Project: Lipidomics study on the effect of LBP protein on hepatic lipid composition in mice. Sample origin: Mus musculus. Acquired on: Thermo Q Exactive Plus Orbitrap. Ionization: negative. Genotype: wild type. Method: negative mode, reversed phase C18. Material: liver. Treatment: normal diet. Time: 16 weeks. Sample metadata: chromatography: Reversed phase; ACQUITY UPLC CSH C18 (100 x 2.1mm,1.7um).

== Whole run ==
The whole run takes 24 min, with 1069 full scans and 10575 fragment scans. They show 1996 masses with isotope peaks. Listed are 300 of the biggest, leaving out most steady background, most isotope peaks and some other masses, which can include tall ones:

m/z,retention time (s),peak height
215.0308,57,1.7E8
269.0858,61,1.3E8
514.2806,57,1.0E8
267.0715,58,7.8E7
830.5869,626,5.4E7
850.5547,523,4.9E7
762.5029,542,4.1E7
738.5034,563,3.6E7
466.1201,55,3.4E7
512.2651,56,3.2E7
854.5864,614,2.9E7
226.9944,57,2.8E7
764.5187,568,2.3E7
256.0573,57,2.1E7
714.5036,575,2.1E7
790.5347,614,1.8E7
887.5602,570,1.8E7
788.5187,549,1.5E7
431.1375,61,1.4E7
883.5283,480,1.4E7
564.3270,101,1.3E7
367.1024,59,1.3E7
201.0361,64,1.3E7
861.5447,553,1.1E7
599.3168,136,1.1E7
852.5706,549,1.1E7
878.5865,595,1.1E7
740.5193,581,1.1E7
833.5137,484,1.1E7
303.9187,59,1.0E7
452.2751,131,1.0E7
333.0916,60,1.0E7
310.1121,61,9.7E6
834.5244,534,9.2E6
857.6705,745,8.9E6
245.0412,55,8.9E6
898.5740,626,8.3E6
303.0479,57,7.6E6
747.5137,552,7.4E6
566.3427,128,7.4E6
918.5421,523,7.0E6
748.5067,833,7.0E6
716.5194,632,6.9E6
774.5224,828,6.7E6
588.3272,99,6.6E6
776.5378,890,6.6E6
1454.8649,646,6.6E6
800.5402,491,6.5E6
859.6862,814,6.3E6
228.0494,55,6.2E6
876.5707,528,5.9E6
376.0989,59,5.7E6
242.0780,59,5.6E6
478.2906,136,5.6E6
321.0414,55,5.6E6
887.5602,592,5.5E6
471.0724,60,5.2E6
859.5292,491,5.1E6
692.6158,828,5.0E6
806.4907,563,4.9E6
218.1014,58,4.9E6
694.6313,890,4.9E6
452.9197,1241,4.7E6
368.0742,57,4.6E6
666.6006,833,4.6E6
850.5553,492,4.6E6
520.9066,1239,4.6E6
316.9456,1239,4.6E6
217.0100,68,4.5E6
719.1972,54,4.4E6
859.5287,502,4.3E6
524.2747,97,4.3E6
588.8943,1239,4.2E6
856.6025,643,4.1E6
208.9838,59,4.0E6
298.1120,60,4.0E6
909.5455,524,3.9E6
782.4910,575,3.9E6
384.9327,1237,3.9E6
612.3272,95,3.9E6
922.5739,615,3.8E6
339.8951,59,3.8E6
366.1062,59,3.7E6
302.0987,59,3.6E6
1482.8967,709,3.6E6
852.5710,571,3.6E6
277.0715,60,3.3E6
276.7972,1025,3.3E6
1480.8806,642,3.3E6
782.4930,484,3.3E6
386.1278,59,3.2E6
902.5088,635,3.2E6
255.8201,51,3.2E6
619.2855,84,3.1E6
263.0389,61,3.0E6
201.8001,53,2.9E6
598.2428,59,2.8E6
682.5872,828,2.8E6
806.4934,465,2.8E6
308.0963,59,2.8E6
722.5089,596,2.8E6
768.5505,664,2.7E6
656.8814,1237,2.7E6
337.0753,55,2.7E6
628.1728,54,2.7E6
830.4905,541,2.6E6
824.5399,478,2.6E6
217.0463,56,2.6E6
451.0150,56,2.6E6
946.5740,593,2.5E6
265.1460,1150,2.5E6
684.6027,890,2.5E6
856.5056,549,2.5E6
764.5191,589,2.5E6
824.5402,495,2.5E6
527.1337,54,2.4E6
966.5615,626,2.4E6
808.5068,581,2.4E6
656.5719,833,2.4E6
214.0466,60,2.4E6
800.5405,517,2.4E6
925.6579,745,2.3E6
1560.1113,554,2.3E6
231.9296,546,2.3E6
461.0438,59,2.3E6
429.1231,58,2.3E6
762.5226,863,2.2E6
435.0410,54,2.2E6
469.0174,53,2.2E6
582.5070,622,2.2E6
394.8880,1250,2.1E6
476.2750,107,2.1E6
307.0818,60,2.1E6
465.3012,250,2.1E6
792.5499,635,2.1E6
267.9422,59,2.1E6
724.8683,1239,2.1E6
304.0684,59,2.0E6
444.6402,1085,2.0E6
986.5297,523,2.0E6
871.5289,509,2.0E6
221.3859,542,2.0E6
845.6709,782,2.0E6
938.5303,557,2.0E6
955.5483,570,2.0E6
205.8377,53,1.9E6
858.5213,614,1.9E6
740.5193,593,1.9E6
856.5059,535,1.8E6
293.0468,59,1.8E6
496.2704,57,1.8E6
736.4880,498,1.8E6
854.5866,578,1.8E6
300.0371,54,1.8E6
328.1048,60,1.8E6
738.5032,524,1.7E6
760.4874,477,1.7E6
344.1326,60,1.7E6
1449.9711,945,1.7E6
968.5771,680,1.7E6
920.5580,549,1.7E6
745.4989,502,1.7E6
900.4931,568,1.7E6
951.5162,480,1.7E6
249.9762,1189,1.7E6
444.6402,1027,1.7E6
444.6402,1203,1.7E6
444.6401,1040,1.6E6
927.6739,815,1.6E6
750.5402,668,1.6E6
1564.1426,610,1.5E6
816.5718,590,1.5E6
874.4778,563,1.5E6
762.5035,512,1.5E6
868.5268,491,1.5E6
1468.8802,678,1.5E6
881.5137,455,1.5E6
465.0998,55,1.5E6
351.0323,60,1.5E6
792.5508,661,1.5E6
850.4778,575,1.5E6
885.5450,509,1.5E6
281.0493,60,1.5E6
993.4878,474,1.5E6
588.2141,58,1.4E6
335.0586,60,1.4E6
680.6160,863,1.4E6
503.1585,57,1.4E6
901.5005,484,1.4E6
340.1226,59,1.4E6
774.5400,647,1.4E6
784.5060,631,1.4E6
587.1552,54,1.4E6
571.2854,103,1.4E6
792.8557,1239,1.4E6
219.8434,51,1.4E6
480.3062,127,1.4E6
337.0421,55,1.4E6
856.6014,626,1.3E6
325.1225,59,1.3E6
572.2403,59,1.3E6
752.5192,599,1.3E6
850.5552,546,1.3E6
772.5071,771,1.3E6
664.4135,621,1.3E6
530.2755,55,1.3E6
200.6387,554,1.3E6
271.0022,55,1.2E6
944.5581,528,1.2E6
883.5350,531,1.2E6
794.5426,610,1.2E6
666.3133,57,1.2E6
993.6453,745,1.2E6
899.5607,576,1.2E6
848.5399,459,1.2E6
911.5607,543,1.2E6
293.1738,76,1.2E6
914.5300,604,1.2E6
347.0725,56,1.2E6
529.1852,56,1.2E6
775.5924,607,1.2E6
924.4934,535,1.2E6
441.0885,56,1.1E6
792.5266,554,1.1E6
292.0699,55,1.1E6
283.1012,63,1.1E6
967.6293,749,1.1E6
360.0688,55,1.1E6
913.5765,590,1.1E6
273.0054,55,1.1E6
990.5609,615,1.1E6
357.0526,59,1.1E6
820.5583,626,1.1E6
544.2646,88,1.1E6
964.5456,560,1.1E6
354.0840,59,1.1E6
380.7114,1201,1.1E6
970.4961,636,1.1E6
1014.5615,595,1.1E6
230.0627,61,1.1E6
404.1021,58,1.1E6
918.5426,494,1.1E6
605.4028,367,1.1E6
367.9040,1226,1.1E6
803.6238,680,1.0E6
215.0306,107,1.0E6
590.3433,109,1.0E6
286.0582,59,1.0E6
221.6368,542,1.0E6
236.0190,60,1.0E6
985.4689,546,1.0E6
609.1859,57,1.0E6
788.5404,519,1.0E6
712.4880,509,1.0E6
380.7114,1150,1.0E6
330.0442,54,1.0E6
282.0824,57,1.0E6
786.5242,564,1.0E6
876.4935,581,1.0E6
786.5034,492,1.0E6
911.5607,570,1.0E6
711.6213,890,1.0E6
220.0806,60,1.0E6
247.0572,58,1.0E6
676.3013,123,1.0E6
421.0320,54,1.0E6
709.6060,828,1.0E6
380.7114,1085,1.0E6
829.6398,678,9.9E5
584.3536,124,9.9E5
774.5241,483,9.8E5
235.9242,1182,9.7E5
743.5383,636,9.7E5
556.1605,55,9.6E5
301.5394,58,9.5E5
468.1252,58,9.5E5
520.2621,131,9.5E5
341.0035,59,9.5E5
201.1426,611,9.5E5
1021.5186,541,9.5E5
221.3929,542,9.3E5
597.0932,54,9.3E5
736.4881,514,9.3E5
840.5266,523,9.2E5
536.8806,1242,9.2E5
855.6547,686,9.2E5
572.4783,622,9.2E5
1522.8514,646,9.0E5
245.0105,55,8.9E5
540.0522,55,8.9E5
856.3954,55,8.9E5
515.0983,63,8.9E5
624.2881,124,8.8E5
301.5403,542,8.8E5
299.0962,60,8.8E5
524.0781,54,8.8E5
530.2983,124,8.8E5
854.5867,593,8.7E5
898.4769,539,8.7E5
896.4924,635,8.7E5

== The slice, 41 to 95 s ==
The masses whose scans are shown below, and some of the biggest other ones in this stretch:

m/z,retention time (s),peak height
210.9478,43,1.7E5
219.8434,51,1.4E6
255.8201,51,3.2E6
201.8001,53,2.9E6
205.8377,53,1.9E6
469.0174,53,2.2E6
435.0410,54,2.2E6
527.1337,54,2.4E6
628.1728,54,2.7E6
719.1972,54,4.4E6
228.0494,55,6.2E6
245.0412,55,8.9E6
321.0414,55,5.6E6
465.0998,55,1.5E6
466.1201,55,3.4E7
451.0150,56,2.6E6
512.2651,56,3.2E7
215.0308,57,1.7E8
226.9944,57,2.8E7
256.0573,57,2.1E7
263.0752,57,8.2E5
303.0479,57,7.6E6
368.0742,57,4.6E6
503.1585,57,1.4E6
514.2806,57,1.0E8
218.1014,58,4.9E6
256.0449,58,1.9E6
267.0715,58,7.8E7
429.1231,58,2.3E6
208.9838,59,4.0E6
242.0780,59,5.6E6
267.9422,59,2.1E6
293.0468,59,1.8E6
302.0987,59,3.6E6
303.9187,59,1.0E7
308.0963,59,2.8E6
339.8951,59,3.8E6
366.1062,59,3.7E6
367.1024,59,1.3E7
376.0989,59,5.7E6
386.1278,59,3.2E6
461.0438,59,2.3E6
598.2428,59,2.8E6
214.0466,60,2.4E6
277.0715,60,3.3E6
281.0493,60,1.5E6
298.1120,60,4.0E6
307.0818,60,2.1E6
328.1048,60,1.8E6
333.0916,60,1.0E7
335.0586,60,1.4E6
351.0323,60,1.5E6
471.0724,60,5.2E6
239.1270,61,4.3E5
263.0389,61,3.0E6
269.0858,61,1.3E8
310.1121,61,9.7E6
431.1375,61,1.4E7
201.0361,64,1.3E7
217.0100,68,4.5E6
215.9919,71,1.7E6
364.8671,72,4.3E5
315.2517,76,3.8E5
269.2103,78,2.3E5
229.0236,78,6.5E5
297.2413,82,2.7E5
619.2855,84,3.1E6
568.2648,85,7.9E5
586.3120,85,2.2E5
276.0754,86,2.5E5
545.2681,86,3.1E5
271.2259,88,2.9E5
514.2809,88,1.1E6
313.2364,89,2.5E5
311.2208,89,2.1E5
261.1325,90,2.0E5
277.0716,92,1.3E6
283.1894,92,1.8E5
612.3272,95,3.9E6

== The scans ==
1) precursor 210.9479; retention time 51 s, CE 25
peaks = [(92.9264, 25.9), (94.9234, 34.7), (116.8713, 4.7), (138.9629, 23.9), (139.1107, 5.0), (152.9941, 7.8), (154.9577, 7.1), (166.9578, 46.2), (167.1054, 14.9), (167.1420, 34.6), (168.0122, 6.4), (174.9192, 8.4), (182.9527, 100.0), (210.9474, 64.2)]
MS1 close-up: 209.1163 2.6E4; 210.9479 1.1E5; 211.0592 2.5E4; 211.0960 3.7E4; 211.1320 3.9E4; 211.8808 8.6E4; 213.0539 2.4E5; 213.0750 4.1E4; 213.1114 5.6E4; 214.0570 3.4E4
Likely inorganic or metal-containing ion.

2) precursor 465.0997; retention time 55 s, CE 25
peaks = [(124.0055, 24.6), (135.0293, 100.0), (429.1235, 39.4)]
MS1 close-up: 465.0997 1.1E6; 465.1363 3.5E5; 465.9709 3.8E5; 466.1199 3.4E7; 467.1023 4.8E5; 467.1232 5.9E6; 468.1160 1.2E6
C16H22ClN4O10-; most likely C16H22N4O10 as [M+Cl]-. No structure assigned. Another ion of the same compound would help confirm this.
Peak assignments:
m/z 429.1235 C16H21N4O10- loss of HCl

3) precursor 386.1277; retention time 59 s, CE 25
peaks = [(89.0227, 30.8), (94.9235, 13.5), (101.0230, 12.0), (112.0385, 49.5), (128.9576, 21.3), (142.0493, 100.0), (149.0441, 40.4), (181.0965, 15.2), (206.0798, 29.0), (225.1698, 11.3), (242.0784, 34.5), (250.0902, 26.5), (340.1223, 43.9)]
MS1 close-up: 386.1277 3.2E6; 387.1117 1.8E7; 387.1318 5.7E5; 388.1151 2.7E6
Ion formula probably C13H24NO12-.
Peak assignments:
m/z 101.0230 C4H5O3-
m/z 142.0493 C6H8NO3-
m/z 149.0441 C5H9O5-
m/z 206.0798 C11H12NO3-
m/z 242.0784 C11H14O6-•
m/z 340.1223 C12H22NO10- loss of CH2O2

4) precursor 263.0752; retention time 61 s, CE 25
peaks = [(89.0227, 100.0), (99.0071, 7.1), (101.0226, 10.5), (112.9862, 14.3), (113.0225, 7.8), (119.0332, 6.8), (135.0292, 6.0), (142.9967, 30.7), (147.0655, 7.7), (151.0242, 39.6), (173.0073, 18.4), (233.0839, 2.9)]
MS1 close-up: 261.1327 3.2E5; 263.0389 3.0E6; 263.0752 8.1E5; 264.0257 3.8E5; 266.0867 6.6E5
No confident match or formula. The spectrum may be mixed.

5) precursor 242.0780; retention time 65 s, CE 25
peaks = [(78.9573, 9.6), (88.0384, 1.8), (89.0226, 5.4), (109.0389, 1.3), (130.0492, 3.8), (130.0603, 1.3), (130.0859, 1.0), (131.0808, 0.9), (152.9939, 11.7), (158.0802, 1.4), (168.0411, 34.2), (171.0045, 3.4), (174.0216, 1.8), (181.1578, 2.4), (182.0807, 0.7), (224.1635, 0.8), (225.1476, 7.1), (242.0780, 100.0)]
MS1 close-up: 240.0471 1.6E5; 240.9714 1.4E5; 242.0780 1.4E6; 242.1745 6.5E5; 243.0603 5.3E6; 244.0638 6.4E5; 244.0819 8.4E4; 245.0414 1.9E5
Appears at about the same time as scan 3, which has this ion among its fragments, so it may be a piece formed before the scan. Going by this scan only: Ion formula probably C7H17NO6P-. Another ion of the same compound would help confirm this.
Peak assignments:
m/z 130.0492 C5H8NO3-
m/z 152.9939 C3H6O5P- loss of C4H11NO
m/z 168.0411 C4H11NO4P- loss of C3H6O2
m/z 171.0045 C3H8O6P- loss of C4H9N
m/z 242.0780 C7H17NO6P- (precursor)

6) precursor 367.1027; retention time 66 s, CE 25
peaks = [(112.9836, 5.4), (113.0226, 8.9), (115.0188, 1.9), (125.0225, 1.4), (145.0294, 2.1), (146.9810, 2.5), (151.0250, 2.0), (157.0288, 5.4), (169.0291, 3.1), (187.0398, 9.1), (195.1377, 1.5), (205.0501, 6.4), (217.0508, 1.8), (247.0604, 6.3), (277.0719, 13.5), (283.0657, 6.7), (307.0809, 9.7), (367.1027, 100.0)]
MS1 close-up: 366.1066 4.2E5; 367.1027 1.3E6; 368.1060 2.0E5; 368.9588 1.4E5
Mass differences fit C2H4O2 to 307.0809, C6H10O5 to 205.0501, C6H12O6 to 187.0398.

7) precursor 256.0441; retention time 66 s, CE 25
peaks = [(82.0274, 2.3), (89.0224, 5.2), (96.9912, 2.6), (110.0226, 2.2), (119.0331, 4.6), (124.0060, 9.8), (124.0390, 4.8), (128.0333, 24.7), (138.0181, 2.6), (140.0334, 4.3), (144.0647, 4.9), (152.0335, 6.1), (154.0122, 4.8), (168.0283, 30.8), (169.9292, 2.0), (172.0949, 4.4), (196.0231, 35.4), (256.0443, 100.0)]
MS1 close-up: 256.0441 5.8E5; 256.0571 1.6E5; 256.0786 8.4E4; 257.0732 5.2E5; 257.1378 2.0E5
Mass differences fit C2H4O2 to 196.0231.

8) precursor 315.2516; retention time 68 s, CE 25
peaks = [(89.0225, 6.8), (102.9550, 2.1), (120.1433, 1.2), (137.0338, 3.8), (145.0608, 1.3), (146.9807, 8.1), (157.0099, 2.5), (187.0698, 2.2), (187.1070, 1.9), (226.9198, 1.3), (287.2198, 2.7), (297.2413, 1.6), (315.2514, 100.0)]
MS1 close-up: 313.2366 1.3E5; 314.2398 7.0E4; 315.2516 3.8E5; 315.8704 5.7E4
Ion formula probably C18H35O4-. A better scan would help confirm this.

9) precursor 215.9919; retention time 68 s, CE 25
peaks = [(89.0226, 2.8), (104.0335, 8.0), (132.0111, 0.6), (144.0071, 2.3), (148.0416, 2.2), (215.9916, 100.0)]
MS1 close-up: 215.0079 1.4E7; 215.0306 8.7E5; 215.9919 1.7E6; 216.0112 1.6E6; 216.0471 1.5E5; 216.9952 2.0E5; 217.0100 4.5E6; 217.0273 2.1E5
Likely inorganic or metal-containing ion. A better scan would help confirm this. The spectrum may be mixed.

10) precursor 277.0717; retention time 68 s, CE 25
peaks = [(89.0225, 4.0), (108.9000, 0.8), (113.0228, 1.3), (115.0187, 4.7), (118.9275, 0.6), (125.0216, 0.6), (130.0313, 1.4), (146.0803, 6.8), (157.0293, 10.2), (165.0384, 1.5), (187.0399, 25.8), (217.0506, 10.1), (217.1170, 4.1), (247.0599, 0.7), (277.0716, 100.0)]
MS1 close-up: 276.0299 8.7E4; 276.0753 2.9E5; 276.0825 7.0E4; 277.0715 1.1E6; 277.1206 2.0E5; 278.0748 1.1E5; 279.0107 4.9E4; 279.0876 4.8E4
Mass differences fit C2H4O2 to 217.0506, C6H10O5 to 115.0187.

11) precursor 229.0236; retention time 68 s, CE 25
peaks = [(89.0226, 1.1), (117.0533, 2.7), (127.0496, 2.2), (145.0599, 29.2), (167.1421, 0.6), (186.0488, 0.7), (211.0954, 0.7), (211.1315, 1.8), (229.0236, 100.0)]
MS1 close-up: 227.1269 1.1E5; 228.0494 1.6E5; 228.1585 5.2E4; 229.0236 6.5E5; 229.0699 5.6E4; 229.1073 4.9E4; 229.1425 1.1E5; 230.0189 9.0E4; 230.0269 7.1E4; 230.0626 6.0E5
Likely inorganic or metal-containing ion. A better scan would help confirm this.

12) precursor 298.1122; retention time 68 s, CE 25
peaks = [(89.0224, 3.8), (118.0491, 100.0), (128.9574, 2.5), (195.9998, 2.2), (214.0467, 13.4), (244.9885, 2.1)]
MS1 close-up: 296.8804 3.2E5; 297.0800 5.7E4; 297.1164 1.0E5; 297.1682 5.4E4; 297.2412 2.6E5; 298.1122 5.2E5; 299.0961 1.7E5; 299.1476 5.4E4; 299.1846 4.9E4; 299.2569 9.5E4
Composition C10H20NO9-; not identified further. A better scan would help confirm this.
Peak assignments:
m/z 118.0491 C4H8NO3- loss of C6H12O6
m/z 214.0467 C9H10O6-•
Possible structures for C9H19NO7 [M+HCOO]- (probability):
CC(O)C(N)C(=O)OCC(O)C(O)C(O)CO (in silico): 14%
not listed: 86%

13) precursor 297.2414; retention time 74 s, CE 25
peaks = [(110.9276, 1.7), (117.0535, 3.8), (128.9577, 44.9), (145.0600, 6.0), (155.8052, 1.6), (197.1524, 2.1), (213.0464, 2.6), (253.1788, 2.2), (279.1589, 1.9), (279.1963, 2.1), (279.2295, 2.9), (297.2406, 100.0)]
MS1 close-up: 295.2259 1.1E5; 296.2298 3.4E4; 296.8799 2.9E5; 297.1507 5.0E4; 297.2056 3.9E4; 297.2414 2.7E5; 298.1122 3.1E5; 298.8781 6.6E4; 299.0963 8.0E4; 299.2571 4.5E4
Ion formula probably C18H33O3-. A better scan would help confirm this. The spectrum may be mixed.

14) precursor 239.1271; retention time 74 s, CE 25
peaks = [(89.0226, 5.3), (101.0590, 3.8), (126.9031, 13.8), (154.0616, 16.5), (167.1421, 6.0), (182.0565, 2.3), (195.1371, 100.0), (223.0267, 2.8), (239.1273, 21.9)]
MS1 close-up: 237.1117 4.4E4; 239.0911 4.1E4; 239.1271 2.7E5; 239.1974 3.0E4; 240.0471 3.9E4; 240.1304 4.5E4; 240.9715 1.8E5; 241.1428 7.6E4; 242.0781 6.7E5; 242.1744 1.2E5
C13H19O4-; most likely C13H20O4 as [M-H]-. No structure assigned. A better scan would help confirm this.
Peak assignments:
m/z 154.0616 C8H10O3-•
m/z 167.1421 C11H19O- loss of C2O3
m/z 195.1371 C12H19O2- loss of CO2
m/z 239.1273 C13H19O4- (precursor)
Possible structures for C13H20O4 [M-H]- (probability):
CC(C)CC(=O)C1=C(O)C(CC(C)C)OC1=O: 6%
CC(C)(C)C(=O)C1(O)OC(=O)C=C1C(C)(C)C (in silico): 6%
not listed: 88%

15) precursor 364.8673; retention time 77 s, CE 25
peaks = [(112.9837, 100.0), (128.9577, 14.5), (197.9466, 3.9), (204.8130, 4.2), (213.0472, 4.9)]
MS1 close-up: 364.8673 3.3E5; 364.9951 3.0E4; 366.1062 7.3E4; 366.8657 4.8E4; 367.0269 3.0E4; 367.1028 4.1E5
Likely inorganic or metal-containing ion.

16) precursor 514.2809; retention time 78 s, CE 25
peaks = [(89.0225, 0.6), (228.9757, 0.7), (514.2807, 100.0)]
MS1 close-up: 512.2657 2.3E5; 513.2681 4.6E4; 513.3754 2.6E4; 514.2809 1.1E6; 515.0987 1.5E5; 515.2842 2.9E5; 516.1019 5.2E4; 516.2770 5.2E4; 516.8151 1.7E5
Ion formula probably C26H44NO7S-. A better scan would help confirm this.

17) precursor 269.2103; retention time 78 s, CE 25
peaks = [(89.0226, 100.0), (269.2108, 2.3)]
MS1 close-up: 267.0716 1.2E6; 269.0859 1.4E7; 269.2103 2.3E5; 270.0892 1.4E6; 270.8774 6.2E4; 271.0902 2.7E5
Ion formula probably C16H29O3-. A better scan would help confirm this. Much of the strong signal is not assigned to this ion. The spectrum may be mixed.

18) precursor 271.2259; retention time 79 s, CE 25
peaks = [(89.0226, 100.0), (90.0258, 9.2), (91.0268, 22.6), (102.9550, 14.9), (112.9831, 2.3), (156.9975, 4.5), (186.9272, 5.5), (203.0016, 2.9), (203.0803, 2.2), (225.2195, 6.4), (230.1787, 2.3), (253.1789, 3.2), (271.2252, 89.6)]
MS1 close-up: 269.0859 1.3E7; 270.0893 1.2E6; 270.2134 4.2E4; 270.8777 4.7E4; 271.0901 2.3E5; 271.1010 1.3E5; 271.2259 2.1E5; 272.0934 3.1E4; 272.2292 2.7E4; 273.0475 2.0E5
Ion formula probably C16H31O3-. A better scan would help confirm this. Much of the strong signal is not assigned to this ion. The spectrum may be mixed.

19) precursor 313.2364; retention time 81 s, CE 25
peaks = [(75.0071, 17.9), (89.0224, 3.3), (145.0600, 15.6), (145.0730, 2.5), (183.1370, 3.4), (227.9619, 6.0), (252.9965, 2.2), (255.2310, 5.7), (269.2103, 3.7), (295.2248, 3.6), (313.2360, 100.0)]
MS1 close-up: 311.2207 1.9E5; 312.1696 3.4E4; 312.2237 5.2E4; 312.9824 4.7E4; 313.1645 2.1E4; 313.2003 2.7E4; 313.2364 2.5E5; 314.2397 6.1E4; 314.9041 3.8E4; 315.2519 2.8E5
Composition C18H33O4-; not identified further. A better scan would help confirm this.

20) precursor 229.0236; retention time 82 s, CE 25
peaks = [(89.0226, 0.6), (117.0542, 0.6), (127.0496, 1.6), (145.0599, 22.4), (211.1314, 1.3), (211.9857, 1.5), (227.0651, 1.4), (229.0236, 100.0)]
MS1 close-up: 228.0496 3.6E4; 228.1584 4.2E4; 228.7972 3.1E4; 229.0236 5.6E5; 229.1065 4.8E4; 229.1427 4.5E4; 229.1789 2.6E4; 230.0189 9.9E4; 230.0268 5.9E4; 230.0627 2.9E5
Likely inorganic or metal-containing ion. A better scan would help confirm this.

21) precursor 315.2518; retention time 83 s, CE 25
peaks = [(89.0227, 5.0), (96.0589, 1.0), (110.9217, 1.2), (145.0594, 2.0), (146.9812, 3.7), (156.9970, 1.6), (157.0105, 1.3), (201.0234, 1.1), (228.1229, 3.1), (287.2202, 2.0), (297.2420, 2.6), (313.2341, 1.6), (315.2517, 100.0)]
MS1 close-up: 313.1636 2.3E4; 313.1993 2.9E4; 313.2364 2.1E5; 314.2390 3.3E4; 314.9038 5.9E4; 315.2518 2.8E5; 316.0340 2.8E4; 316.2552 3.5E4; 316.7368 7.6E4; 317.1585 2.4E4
Ion formula probably C18H35O4-.

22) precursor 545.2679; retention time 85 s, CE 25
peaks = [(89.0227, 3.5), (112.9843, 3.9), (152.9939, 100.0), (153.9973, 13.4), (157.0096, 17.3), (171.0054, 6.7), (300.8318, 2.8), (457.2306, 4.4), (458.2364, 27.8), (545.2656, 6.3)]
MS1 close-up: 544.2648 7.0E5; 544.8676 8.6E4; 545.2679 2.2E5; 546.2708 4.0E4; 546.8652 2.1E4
Probably LPS 20:4, C26H44NO9P, as [M-H]-. What was isolated is the M+1 isotope of that ion.

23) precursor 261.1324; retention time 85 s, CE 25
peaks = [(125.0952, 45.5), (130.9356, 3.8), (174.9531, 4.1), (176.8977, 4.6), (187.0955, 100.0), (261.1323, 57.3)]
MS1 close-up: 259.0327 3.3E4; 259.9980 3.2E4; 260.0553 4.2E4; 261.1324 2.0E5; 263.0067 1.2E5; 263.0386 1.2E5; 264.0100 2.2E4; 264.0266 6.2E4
Ion formula probably C12H21O6-.
Peak assignments:
m/z 125.0952 C8H13O- loss of C4H8O5
m/z 187.0955 C9H15O4- loss of C3H6O2
m/z 261.1323 C12H21O6- (precursor)

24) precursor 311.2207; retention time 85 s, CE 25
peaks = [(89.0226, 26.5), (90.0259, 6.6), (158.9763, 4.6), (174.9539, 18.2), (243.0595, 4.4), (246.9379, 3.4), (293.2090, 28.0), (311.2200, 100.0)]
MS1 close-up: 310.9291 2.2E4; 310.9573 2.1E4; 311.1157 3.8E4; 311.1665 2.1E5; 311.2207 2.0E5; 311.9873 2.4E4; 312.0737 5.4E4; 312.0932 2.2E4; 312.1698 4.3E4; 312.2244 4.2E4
Composition C18H31O4-; not identified further. A better scan would help confirm this. The spectrum may be mixed.

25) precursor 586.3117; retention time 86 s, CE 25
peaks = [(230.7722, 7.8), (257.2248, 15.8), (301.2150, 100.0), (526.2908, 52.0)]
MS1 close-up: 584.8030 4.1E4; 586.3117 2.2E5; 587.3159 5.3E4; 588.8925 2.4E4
Tentatively the lipid LPC 20:5 (C28H48NO7P, [M+HCOO]-).
Peak assignments:
m/z 257.2248 C19H29-
m/z 301.2150 C20H29O2-
m/z 526.2908 C27H45NO7P- loss of C2H4O2

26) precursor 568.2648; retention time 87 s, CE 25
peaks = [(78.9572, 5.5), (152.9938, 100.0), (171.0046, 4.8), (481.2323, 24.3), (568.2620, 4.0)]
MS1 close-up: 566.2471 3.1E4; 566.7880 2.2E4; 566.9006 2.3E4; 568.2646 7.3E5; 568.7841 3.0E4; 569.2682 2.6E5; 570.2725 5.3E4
Tentatively the lipid LPE 22:7 (C27H42NO7P, [M+HCOO]-). Another ion of the same compound would help confirm this.
Peak assignments:
m/z 152.9938 C3H6O5P-
m/z 171.0046 C3H8O6P-
m/z 481.2323 C25H38O7P- loss of C3H5NO2
m/z 568.2620 C28H43NO9P- (precursor)

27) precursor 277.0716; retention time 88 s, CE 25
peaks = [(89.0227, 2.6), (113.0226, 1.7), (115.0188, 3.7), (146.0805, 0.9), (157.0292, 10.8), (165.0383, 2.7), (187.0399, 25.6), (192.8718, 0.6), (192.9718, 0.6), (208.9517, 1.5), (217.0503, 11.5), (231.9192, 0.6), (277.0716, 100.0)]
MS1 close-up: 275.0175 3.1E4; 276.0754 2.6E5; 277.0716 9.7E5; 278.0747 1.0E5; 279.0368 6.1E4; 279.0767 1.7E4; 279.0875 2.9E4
Mass differences fit C2H4O2 to 217.0503, C6H10O5 to 115.0188.

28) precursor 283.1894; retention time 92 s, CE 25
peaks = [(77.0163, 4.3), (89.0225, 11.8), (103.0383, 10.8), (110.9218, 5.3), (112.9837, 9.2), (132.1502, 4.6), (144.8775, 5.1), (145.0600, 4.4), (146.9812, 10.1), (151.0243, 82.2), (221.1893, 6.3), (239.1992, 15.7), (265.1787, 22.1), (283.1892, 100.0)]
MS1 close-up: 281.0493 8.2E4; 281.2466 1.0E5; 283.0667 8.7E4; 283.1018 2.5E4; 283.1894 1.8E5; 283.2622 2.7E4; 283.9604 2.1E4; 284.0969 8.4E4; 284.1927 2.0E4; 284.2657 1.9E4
Composition C16H27O4-; not identified further. A better scan would help confirm this.

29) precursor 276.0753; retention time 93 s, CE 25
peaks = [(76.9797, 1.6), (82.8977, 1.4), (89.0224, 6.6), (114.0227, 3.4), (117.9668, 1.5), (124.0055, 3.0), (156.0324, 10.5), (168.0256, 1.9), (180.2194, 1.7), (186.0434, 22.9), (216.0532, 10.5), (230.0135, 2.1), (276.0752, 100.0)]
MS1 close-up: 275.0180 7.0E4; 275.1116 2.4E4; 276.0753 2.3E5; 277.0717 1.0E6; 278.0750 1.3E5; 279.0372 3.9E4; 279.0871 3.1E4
Mass differences fit C2H4O2 to 216.0532, C6H10O5 to 114.0227.

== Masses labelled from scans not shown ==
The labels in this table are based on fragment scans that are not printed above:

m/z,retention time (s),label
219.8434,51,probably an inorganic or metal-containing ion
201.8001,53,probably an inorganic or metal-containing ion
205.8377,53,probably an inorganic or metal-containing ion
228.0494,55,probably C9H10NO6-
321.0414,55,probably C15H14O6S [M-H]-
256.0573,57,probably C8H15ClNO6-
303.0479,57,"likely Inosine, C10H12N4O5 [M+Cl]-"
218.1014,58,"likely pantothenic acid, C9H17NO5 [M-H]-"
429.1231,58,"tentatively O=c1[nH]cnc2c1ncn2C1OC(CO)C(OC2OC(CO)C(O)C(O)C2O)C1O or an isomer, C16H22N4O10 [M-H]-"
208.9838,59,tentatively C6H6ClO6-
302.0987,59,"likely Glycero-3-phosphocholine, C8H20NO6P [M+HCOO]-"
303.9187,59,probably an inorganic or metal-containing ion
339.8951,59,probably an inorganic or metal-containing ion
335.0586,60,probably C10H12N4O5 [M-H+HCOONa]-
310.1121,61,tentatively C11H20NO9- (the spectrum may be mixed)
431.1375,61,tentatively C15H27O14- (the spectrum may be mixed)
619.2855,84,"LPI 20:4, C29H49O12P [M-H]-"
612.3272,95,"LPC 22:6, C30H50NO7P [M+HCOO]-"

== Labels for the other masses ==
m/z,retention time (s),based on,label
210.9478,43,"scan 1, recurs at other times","probably an inorganic or metal-containing ion (perhaps background, or a peak's tail)"
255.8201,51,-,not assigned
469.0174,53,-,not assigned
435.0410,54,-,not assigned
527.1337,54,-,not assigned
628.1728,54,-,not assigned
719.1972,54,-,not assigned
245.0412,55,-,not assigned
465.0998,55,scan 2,probably C16H22N4O10 [M+Cl]-
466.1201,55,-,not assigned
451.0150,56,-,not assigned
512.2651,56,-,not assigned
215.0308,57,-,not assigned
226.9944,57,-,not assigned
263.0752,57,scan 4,not assigned
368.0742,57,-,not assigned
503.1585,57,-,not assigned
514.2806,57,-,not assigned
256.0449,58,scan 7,not assigned
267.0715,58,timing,probably [M-H]- of the molecule that gives 303.0479 (likely Inosine)
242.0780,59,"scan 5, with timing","C7H17NO6P-, probably an in-source fragment of the molecule that gives 386.1278 (tentatively C13H24NO12-)"
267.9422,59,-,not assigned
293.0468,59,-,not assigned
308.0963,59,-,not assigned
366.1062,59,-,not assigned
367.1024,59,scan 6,not assigned
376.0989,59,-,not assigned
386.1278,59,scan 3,tentatively C13H24NO12-
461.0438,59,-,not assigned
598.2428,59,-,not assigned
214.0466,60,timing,probably an in-source fragment of the molecule that gives 298.1120 (C10H20NO9-)
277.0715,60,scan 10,not assigned
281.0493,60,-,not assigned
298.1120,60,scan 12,probably C10H20NO9-
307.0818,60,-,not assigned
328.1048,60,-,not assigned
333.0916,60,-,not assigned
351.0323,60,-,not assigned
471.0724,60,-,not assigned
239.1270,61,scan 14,probably C13H20O4 [M-H]-
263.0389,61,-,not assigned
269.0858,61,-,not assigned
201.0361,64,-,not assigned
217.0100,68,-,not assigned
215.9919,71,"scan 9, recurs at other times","probably an inorganic or metal-containing ion (perhaps background, or a peak's tail)"
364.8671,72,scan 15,probably an inorganic or metal-containing ion
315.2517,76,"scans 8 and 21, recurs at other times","tentatively C18H35O4- (perhaps background, or a peak's tail)"
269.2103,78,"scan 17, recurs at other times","tentatively C16H29O3- (the spectrum may be mixed) (perhaps background, or a peak's tail)"
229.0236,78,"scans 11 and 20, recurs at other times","probably an inorganic or metal-containing ion (perhaps background, or a peak's tail)"
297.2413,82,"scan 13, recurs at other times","tentatively C18H33O3- (the spectrum may be mixed) (perhaps background, or a peak's tail)"
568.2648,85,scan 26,"tentatively LPE 22:7, C27H42NO7P [M+HCOO]-"
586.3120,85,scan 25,"tentatively LPC 20:5, C28H48NO7P [M+HCOO]-"
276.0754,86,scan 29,not assigned
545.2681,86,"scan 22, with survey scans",probably an isotope peak of 544.2646
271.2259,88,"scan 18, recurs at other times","tentatively C16H31O3- (the spectrum may be mixed) (perhaps background, or a peak's tail)"
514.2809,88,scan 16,tentatively C26H44NO7S-
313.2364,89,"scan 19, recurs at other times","probably C18H33O4- (perhaps background, or a peak's tail)"
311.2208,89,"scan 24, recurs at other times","probably C18H31O4- (the spectrum may be mixed) (perhaps background, or a peak's tail)"
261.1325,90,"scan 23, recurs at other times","tentatively C12H21O6- (perhaps background, or a peak's tail)"
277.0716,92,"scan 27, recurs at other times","not assigned (perhaps background, or a peak's tail)"
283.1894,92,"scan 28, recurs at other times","probably C16H27O4- (perhaps background, or a peak's tail)"

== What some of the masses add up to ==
- At 57 s, 2 masses probably come from one molecule, likely Inosine (C10H12N4O5): 303.0479 [M+Cl]- and 267.0715 [M-H]-.